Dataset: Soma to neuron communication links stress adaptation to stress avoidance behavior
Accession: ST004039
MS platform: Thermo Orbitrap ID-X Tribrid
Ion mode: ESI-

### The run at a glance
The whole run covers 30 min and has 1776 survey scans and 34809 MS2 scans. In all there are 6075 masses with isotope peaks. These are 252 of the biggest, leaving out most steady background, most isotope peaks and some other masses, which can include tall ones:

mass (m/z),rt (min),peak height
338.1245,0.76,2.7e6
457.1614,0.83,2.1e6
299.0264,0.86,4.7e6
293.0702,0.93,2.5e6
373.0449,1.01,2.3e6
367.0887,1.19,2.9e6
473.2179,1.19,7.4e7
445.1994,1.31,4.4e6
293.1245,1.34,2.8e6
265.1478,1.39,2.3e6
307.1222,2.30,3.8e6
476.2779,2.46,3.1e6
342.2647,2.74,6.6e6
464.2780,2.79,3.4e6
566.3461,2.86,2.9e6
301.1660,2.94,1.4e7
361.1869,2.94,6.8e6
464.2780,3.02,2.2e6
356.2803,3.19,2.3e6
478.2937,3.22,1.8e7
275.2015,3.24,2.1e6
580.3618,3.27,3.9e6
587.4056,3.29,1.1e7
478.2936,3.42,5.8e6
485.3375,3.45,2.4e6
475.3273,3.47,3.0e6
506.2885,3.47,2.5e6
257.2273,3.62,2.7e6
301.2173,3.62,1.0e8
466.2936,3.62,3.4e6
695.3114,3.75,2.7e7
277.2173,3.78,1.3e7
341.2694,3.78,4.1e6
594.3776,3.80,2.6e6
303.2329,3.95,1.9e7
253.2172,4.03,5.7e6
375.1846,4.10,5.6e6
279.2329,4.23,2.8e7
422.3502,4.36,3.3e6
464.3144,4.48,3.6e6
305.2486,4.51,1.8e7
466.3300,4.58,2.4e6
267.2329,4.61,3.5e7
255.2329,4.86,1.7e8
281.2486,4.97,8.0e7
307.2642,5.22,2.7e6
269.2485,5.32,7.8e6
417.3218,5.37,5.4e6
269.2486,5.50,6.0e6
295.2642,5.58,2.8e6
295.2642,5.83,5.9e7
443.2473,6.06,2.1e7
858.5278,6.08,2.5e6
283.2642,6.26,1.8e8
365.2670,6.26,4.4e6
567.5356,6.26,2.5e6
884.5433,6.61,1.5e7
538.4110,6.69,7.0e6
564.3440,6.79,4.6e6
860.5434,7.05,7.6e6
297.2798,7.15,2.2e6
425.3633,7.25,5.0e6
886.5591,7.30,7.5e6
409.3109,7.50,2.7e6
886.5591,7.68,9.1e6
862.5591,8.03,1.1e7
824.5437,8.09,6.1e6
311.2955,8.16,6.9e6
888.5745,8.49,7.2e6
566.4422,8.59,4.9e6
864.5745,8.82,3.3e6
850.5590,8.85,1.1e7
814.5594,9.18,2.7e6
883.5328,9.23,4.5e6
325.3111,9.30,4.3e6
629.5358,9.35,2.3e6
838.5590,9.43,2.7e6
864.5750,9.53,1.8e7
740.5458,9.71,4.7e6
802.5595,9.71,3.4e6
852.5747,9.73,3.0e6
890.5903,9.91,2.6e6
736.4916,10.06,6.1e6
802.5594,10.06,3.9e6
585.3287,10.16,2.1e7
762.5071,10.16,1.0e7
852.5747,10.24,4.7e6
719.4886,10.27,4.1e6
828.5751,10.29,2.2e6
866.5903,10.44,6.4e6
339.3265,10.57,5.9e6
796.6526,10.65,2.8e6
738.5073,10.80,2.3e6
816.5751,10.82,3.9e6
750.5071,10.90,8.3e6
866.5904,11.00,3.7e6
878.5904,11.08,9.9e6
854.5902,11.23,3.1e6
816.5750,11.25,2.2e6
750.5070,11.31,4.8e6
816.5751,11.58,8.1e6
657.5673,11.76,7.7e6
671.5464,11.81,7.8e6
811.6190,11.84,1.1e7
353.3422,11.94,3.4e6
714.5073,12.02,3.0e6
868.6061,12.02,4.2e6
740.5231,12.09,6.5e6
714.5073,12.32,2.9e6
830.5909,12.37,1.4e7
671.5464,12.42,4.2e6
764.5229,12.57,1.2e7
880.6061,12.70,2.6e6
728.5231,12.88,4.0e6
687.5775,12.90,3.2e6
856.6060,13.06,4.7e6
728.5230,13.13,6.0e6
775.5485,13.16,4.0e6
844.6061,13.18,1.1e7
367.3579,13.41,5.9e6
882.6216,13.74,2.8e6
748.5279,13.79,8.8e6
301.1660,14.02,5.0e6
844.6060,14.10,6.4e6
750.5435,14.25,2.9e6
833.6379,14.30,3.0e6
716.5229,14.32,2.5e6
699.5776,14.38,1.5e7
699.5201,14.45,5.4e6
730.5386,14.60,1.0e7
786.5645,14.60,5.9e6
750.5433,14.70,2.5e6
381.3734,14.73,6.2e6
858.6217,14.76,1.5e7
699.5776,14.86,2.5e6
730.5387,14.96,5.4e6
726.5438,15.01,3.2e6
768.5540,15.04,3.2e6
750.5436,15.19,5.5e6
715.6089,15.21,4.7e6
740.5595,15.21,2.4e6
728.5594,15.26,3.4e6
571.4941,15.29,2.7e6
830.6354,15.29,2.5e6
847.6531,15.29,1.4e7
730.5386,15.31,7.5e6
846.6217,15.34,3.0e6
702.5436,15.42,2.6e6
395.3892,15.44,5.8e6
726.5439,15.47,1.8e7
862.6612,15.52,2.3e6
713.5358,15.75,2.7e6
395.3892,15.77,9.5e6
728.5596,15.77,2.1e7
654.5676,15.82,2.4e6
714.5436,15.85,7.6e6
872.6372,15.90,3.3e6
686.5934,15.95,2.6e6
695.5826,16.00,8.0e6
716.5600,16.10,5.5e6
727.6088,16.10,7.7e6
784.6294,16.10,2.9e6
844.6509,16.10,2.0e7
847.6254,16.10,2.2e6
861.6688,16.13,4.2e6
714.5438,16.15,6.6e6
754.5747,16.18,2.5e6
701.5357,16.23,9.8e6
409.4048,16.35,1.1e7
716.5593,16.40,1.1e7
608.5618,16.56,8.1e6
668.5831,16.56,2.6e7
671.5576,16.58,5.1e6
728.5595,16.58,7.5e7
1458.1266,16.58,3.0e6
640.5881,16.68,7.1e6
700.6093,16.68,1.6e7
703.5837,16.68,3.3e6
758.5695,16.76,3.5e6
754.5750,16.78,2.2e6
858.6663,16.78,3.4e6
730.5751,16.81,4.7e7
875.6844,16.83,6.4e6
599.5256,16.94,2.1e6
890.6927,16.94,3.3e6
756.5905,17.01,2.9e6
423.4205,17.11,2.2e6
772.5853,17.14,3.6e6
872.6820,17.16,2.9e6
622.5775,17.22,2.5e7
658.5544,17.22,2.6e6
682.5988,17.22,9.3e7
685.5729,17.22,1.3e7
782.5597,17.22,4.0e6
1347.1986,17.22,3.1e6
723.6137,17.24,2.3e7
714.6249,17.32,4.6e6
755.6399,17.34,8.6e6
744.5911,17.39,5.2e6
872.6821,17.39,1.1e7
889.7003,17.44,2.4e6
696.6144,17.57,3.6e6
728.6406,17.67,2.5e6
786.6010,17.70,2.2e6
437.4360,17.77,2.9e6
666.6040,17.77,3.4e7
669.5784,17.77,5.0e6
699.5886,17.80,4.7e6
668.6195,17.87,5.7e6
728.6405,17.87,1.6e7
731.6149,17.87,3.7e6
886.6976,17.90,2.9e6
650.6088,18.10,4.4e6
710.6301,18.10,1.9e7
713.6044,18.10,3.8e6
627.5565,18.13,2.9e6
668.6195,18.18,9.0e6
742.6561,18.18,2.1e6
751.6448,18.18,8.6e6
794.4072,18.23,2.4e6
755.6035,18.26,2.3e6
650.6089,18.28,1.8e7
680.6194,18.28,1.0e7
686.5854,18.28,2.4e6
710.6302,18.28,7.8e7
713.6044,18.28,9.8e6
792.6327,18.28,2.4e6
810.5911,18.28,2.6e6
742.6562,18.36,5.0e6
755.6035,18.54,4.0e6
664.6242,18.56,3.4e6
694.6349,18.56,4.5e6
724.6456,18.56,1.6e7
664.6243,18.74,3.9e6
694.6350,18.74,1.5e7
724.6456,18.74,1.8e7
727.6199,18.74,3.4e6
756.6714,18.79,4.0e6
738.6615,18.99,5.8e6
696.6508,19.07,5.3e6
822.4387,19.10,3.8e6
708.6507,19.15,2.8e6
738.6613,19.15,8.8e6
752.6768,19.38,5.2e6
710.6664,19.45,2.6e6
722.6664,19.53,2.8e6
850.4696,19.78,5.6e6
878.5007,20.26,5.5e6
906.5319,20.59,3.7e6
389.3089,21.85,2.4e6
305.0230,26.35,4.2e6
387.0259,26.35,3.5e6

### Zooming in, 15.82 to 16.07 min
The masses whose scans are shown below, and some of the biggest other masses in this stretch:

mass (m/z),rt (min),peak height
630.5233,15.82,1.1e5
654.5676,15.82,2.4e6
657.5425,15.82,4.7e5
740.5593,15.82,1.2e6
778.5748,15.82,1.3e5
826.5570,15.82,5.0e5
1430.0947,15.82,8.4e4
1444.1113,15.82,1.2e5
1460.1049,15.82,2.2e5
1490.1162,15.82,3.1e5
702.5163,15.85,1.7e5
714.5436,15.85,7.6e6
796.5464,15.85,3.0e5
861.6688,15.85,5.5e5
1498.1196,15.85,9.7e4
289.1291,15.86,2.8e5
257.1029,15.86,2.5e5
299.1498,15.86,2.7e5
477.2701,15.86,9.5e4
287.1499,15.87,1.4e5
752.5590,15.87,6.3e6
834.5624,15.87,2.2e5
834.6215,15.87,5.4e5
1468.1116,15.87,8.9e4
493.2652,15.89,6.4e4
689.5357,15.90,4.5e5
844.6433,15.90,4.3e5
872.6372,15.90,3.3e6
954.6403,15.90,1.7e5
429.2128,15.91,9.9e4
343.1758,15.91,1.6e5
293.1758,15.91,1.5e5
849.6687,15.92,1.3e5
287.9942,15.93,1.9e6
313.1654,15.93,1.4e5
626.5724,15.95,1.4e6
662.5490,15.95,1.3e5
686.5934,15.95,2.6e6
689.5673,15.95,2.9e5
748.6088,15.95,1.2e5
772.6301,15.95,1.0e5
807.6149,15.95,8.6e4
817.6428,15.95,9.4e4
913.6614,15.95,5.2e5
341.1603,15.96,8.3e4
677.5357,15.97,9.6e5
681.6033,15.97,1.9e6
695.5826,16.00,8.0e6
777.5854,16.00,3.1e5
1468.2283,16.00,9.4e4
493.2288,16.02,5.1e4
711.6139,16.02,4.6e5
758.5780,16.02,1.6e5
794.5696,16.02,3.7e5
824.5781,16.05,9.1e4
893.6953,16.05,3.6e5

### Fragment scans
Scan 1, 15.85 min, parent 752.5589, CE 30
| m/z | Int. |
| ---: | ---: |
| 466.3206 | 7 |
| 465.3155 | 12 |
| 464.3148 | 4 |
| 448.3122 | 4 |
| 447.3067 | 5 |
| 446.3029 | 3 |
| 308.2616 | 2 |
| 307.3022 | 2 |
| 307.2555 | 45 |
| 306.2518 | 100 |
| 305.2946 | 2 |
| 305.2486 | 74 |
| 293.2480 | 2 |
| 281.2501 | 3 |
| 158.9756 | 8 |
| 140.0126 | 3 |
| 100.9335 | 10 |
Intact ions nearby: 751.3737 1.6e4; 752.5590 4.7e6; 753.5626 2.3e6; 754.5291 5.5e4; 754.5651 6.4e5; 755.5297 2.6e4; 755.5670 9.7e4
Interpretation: Composition C43H79NO7P-; not identified further. Estimated probability 0.99.
Assigned peaks:
m/z 305.2486 C20H33O2-

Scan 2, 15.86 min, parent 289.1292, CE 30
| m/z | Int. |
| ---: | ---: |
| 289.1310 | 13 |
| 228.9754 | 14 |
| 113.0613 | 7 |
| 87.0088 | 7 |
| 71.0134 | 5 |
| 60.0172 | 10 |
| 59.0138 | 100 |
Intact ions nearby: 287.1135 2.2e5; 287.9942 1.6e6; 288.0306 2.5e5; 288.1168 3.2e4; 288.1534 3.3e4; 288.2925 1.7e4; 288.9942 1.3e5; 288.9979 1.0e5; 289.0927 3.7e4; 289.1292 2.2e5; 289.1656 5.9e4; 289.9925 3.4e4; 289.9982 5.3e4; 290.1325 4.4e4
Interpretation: Best ion formula, uncertain: C13H21O7-. Estimated probability 0.80. The spectrum may be mixed.
Assigned peaks:
m/z 59.0138 C2H3O2-
m/z 71.0134 C3H3O2-
m/z 87.0088 C3H3O3-
m/z 113.0613 C6H9O2- (loss of C7H12O5)
m/z 289.1310 C13H21O7- precursor

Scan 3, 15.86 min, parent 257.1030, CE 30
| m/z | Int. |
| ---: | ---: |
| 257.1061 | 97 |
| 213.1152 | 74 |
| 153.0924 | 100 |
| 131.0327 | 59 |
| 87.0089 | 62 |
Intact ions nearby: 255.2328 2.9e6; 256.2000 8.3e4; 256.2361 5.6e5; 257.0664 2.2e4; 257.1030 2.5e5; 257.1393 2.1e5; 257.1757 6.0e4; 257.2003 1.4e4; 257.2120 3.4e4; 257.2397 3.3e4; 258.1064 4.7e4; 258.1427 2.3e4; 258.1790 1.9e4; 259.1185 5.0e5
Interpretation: Best ion formula, uncertain: C12H17O6-. Estimated probability 0.85. The spectrum may be mixed.
Chance of each structure for C12H18O6 [M-H]-:
COC(=O)C(C(=O)O)C1CCOC2(CCOC2)C1 0.05
2,6-diacetyl-3-methylheptanedioic acid, CC(=O)C(CCC(C)C(C(C)=O)C(=O)O)C(=O)O 0.04
Hexylitaconic acid E, C=C(C(=O)O)C(CCCCCOC(C)=O)C(=O)O 0.04
not listed 0.87
Assigned peaks:
m/z 87.0089 C3H3O3- (loss of C9H14O3)
m/z 153.0924 C9H13O2- (loss of C3H4O4)
m/z 257.1061 C12H17O6- precursor

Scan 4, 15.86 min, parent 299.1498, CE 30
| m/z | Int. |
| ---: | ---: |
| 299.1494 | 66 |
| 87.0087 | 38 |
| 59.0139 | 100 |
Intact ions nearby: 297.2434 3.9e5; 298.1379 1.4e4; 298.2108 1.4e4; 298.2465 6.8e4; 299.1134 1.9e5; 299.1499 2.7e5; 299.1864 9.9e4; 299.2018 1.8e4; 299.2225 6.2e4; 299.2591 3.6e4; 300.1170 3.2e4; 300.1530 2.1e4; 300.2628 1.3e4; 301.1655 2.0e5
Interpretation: Best ion formula, uncertain: C15H23O6-. Estimated probability 0.81. The spectrum may be mixed.
Assigned peaks:
m/z 59.0139 C2H3O2-
m/z 87.0087 C3H3O3-
m/z 299.1494 C15H23O6- precursor

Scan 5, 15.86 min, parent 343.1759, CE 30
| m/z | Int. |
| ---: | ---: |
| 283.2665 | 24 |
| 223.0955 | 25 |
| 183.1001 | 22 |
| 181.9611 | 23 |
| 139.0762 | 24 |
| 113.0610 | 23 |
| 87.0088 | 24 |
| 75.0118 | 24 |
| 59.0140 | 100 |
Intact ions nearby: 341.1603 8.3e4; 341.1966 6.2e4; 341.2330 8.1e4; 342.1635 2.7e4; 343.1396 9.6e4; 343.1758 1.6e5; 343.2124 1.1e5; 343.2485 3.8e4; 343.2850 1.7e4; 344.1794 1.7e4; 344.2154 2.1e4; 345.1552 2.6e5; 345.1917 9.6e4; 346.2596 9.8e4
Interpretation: Best ion formula, uncertain: C17H27O7-. Estimated probability 0.63. The spectrum may be mixed.
Assigned peaks:
m/z 59.0140 C2H3O2-
m/z 87.0088 C3H3O3-
m/z 113.0610 C6H9O2-
m/z 139.0762 C8H11O2-

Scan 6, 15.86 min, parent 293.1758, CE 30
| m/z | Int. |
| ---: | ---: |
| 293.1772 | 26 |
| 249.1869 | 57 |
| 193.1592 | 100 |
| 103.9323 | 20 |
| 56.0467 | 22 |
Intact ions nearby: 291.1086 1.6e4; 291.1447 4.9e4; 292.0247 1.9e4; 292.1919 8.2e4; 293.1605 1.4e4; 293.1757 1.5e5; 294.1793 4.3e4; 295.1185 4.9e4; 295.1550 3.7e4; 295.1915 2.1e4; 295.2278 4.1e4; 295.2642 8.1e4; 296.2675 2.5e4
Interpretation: Ion C17H25O4-, likely [M-H]- of C17H26O4; structure open. Estimated probability 0.73.
Chance of each structure for C17H26O4 [M-H]-:
CC(C(=O)O)C(=O)OC1(C(C)C)C2CC3CC(C2)CC1C3 0.09
CC(C(=O)O)C(=O)OC1(C(C)C)CC2CC1C1CCCC21 0.04
not listed 0.87
Assigned peaks:
m/z 193.1592 C13H21O- (loss of C4H4O3)
m/z 249.1869 C16H25O2- (loss of CO2)
m/z 293.1772 C17H25O4- precursor

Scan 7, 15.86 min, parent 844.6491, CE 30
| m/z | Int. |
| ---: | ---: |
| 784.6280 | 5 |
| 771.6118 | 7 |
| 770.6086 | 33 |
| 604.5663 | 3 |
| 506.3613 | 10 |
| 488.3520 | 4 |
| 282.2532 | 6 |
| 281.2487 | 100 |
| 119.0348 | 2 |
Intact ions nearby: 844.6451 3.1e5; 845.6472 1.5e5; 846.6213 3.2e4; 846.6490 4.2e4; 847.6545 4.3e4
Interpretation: Ion C47H90NO11-, likely [M+CH3COO]- of C45H87NO9; structure open. This scan alone may not settle the call. Estimated probability 0.80.
Assigned peaks:
m/z 281.2487 C18H33O2-

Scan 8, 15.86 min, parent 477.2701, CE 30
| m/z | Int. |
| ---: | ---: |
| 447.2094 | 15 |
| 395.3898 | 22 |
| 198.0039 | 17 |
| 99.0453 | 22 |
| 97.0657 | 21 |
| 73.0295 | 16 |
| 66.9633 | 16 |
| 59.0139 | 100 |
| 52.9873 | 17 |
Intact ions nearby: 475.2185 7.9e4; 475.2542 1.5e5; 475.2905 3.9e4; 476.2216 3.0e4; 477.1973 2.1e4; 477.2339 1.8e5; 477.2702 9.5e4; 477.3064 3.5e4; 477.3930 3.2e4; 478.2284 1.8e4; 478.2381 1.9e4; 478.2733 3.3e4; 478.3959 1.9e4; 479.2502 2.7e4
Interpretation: Composition C23H41O10-; not identified further. Another ion of the same compound would help confirm this. Estimated probability 0.95.
Assigned peaks:
m/z 59.0139 C2H3O2-
m/z 73.0295 C3H5O2-
m/z 97.0657 C6H9O-
m/z 99.0453 C5H7O2-

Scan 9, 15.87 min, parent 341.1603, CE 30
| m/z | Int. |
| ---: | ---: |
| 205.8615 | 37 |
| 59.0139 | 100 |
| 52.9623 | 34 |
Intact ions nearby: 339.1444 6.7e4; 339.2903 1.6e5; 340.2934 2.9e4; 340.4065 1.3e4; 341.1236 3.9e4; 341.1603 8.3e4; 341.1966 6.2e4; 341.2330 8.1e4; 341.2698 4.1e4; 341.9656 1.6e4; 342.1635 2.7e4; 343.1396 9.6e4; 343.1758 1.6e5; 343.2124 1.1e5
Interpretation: Best ion formula, uncertain: C17H25O7-. Estimated probability 0.82. The spectrum may be mixed.
Assigned peaks:
m/z 59.0139 C2H3O2-

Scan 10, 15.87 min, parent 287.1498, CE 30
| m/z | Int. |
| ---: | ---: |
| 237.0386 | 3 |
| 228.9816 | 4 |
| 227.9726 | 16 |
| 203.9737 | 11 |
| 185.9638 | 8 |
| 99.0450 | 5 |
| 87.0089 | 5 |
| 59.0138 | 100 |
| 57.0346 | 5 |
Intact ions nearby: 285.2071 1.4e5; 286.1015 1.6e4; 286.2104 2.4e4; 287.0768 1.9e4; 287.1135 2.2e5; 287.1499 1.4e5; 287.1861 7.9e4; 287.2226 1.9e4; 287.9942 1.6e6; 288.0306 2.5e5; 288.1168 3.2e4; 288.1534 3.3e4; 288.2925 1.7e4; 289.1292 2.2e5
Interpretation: Best ion formula, uncertain: C14H23O6-. Estimated probability 0.57. The spectrum may be mixed.
Assigned peaks:
m/z 57.0346 C3H5O-
m/z 59.0138 C2H3O2-
m/z 87.0089 C3H3O3-
m/z 99.0450 C5H7O2- (loss of C9H16O4)

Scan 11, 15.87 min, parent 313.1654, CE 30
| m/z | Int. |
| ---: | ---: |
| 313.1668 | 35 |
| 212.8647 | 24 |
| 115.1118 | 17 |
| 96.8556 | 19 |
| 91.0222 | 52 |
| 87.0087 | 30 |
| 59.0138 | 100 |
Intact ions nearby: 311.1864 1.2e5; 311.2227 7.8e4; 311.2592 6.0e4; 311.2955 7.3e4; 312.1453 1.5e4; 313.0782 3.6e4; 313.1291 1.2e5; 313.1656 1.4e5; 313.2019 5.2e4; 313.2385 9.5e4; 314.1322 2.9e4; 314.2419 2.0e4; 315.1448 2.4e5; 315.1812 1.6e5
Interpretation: Best ion formula, uncertain: C16H25O6-. This scan alone may not settle the call. Estimated probability 0.83. The spectrum may be mixed.
Assigned peaks:
m/z 59.0138 C2H3O2-
m/z 87.0087 C3H3O3-
m/z 313.1668 C16H25O6- precursor

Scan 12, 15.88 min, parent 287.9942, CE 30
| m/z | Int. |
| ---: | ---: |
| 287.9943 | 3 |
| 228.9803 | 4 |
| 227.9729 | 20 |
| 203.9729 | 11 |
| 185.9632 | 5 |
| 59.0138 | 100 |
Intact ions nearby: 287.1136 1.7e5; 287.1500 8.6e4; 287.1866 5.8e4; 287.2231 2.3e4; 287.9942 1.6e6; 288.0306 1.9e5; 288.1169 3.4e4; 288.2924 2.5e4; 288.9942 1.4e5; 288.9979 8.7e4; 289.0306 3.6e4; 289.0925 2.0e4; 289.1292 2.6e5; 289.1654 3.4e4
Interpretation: Neutral losses: C2H4O2 to 227.9729. Tentative formulas, best first: C8H8N3O5P2-, score 0.50. Top candidate: [M-H]- of C8H9N3O5P2. If C8H8N3O5P2-: fragment formulas: 227.9729 C6H4N3O3P2-, 203.9729 C4H4N3O3P2-, 59.0138 C2H3O2-.

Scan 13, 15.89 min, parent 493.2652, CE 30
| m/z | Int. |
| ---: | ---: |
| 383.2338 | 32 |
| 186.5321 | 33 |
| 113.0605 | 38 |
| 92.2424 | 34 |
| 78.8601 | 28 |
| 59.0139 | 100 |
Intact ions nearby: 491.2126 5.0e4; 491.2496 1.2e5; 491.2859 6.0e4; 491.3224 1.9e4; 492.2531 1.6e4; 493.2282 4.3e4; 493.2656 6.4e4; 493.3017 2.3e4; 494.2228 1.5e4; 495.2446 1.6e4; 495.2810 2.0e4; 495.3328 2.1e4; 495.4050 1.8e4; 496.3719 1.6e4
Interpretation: Best ion formula, uncertain: C23H41O11-. Another ion of the same compound would help confirm this. Estimated probability 0.89. The spectrum may be mixed.
Assigned peaks:
m/z 59.0139 C2H3O2-
m/z 113.0605 C6H9O2-

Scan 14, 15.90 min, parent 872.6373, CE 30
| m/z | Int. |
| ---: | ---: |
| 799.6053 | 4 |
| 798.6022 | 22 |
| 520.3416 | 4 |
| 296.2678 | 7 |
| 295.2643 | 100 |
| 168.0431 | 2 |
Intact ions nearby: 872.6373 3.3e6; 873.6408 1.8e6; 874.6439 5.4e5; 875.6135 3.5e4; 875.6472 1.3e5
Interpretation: Lipid: PC 19:1_19:1 (C46H88NO8P, [M+CH3COO]-).
Assigned peaks:
m/z 295.2643 C19H35O2-
m/z 520.3416 C26H51NO7P-
m/z 798.6022 C45H85NO8P- (loss of C3H6O2)

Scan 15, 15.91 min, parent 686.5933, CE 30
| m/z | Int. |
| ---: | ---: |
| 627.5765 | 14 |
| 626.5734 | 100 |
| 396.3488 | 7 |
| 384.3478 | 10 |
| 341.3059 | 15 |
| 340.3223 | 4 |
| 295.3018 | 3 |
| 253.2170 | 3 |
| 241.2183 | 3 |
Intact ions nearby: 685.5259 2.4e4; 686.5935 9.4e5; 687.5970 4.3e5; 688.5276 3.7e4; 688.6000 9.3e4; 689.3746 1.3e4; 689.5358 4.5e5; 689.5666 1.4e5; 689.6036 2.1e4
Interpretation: Composition C40H80NO7-; not identified further. Estimated probability 1.00. Class: Sphingolipids.
Assigned peaks:
m/z 341.3059 C21H41O3-
m/z 384.3478 C23H46NO3-
m/z 396.3488 C24H46NO3-
m/z 626.5734 C38H76NO5- (loss of C2H4O2)

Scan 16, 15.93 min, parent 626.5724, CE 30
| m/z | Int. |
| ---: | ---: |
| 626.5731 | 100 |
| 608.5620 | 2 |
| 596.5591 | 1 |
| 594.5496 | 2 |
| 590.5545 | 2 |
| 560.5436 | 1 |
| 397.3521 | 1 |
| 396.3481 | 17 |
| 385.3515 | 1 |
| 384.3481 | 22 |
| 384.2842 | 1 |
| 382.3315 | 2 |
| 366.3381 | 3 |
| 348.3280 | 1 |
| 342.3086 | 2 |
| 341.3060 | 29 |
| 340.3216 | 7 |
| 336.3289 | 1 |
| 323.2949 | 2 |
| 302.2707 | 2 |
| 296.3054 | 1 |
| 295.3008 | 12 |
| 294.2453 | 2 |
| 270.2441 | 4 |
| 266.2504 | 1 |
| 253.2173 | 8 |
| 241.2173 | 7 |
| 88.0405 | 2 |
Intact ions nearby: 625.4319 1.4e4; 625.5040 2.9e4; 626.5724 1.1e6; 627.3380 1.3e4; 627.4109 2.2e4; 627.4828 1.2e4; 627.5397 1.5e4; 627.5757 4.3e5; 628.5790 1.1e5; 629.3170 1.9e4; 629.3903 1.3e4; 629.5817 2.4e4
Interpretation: Elutes with scan 15, and the two masses fit one molecule, C38H77NO5, as [M+CH3COO]- there and [M-H]- here. That would make the ion C38H76NO5-.
Assigned peaks:
m/z 88.0405 C3H6NO2-
m/z 241.2173 C15H29O2-
m/z 253.2173 C16H29O2-
m/z 270.2441 C16H32NO2-
m/z 295.3008 C20H39O-
m/z 302.2707 C17H36NO3-
m/z 323.2949 C21H39O2-
m/z 340.3216 C21H42NO2-
m/z 341.3060 C21H41O3-
m/z 366.3381 C23H44NO2-
m/z 384.3481 C23H46NO3-
m/z 396.3481 C24H46NO3-
m/z 608.5620 C38H74NO4- (loss of H2O)
m/z 626.5731 C38H76NO5- precursor

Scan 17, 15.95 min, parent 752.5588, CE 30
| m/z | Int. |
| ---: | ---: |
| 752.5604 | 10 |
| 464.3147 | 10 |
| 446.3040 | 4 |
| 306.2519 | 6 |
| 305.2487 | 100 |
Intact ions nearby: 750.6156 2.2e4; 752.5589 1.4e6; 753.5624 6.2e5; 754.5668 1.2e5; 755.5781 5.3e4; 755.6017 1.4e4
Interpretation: Ion C43H79NO7P-, likely [M-H]- of C43H80NO7P; structure open. Estimated probability 0.99.
Assigned peaks:
m/z 305.2487 C20H33O2-
m/z 446.3040 C23H45NO5P-
m/z 464.3147 C23H47NO6P-
m/z 752.5604 C43H79NO7P- precursor

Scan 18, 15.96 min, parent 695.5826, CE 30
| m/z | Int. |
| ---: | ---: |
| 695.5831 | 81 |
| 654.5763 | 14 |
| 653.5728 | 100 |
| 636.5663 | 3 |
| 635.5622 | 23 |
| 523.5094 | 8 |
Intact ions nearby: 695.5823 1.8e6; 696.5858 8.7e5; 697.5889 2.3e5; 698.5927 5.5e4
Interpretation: Composition C42H79O7-; not identified further. Estimated probability 0.99.
Assigned peaks:
m/z 523.5094 C34H67O3- (loss of C8H12O4)
m/z 635.5622 C40H75O5- (loss of C2H4O2)
m/z 653.5728 C40H77O6- (loss of C2H2O)
m/z 695.5831 C42H79O7- precursor

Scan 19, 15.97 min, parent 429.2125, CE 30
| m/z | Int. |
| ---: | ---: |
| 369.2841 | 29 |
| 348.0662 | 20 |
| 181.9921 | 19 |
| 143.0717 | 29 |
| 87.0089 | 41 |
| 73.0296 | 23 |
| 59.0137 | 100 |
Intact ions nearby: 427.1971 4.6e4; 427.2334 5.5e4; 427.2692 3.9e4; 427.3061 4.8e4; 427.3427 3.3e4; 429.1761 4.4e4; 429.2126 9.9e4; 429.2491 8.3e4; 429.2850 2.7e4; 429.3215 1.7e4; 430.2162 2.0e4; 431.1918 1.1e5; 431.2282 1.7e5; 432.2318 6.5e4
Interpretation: Composition C21H33O9-; not identified further. Estimated probability 0.99.
Assigned peaks:
m/z 59.0137 C2H3O2-
m/z 73.0296 C3H5O2-
m/z 87.0089 C3H3O3-
m/z 143.0717 C7H11O3-

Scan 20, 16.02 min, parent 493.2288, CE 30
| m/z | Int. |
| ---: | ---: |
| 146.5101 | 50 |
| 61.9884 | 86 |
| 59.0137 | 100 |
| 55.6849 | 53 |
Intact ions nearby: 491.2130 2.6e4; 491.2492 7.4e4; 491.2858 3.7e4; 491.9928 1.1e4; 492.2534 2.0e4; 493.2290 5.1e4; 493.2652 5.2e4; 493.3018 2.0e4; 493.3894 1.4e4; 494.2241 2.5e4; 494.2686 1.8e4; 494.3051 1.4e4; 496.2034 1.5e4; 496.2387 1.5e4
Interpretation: Best ion formula, uncertain: C22H37O12-. Another ion of the same compound would help confirm this. Some main peaks are unassigned, so the spectrum may be mixed. The spectrum may be mixed.

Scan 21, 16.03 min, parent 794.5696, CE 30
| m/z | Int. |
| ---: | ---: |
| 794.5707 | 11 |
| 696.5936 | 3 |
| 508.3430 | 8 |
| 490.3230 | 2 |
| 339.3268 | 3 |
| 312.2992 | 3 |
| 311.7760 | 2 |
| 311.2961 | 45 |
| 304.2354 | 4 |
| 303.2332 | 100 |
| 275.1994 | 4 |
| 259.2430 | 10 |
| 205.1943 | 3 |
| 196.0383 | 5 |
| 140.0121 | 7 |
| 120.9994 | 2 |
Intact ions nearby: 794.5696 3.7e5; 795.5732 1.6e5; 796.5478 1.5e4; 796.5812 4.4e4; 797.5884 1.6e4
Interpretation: Fragments are those of a phosphatidylethanolamine. Mass fits PE 20:0_20:4, C45H82NO8P, as [M-H]-.
Assigned peaks:
m/z 140.0121 C2H7NO4P-
m/z 196.0383 C5H11NO5P-
m/z 259.2430 C19H31-
m/z 303.2332 C20H31O2-
m/z 311.2961 C20H39O2-
m/z 794.5707 C45H81NO8P- precursor

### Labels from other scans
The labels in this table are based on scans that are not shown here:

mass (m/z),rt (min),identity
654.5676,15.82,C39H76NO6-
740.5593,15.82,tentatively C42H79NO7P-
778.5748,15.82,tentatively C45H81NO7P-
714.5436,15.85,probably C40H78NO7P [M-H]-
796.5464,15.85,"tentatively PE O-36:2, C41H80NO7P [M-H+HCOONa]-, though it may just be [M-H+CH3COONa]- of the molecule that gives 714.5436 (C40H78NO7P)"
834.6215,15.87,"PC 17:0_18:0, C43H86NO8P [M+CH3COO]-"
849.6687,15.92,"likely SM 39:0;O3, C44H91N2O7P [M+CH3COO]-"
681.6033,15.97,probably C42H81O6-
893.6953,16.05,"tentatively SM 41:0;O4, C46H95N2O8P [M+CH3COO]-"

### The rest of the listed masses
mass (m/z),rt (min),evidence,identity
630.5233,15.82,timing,probably [M+Cl]- of the molecule that gives 654.5676 (C37H73NO4)
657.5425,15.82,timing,probably [M+NO3]- of the molecule that gives 654.5676 (C37H73NO4)
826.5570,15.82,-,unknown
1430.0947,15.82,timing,probably [2M-H]- of the molecule that gives 714.5436 (C40H78NO7P)
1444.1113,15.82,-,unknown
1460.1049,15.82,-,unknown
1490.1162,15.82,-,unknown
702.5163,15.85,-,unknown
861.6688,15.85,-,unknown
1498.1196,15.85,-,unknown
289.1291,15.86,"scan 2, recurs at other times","tentatively C13H21O7- (the spectrum may be mixed) (perhaps background, or a peak's tail)"
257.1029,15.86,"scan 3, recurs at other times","tentatively C12H17O6- (the spectrum may be mixed) (perhaps background, or a peak's tail)"
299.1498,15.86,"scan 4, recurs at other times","tentatively C15H23O6- (the spectrum may be mixed) (perhaps background, or a peak's tail)"
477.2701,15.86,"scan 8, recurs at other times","probably C23H41O10- (perhaps background, or a peak's tail)"
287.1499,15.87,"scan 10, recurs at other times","tentatively C14H23O6- (the spectrum may be mixed) (perhaps background, or a peak's tail)"
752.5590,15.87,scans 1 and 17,probably C43H80NO7P [M-H]-
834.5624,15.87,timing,probably [M-H+CH3COONa]- of the molecule that gives 752.5590 (C43H80NO7P)
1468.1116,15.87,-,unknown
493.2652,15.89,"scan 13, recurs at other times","tentatively C23H41O11- (the spectrum may be mixed) (perhaps background, or a peak's tail)"
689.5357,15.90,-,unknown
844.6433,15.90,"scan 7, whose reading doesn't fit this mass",unknown
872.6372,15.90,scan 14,"PC 19:1_19:1, C46H88NO8P [M+CH3COO]-"
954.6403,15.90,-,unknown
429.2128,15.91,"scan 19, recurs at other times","C21H33O9- (perhaps background, or a peak's tail)"
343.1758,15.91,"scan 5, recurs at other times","tentatively C17H27O7- (the spectrum may be mixed) (perhaps background, or a peak's tail)"
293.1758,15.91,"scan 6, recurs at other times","probably C17H26O4 [M-H]- (perhaps background, or a peak's tail)"
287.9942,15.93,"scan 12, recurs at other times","unknown (perhaps background, or a peak's tail)"
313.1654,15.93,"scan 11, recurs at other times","tentatively C16H25O6- (the spectrum may be mixed) (perhaps background, or a peak's tail)"
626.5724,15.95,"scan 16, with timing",probably [M-H]- of the molecule that gives 686.5934 (C38H77NO5)
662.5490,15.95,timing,probably [M+Cl]- of the molecule that gives 686.5934 (C38H77NO5)
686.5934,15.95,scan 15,"C40H80NO7-, which with 626.5724, 662.5490 and 689.5673 fits [M+CH3COO]- of C38H77NO5"
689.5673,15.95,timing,probably [M+NO3]- of the molecule that gives 686.5934 (C38H77NO5)
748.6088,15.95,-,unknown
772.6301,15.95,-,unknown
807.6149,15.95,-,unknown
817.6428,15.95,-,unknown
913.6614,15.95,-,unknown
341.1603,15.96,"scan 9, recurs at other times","tentatively C17H25O7- (the spectrum may be mixed) (perhaps background, or a peak's tail)"
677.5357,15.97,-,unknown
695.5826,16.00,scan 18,"C42H79O7-, which with 758.5780 and 777.5854 fits [M-H]- of C42H80O7"
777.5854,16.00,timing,probably [M-H+CH3COONa]- of the molecule that gives 695.5826 (C42H80O7)
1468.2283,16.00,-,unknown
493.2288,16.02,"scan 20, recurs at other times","tentatively C22H37O12- (the spectrum may be mixed) (perhaps background, or a peak's tail)"
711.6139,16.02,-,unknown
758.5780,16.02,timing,probably [M+NO3]- of the molecule that gives 695.5826 (C42H80O7)
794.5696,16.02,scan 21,"PE 20:0_20:4, C45H82NO8P [M-H]-"
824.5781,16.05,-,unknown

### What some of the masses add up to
- At 15.82 min, 3 masses probably come from one molecule, C37H73NO4: 654.5676 [M+CH3COO]-, 630.5233 [M+Cl]- and 657.5425 [M+NO3]-.
- At 15.85 min, 2 masses probably come from one molecule, C40H78NO7P: 714.5436 [M-H]- and 1430.0947 [2M-H]-.
- At 15.87 min, 2 masses probably come from one molecule, C43H80NO7P: 752.5590 [M-H]- and 834.5624 [M-H+CH3COONa]-.
- At 15.95 min, 4 masses probably come from one molecule, C38H77NO5: 686.5934 [M+CH3COO]-, 626.5724 [M-H]-, 662.5490 [M+Cl]- and 689.5673 [M+NO3]-.
- At 16.00 min, 3 masses probably come from one molecule, C42H80O7: 695.5826 [M-H]-, 758.5780 [M+NO3]- and 777.5854 [M-H+CH3COONa]-.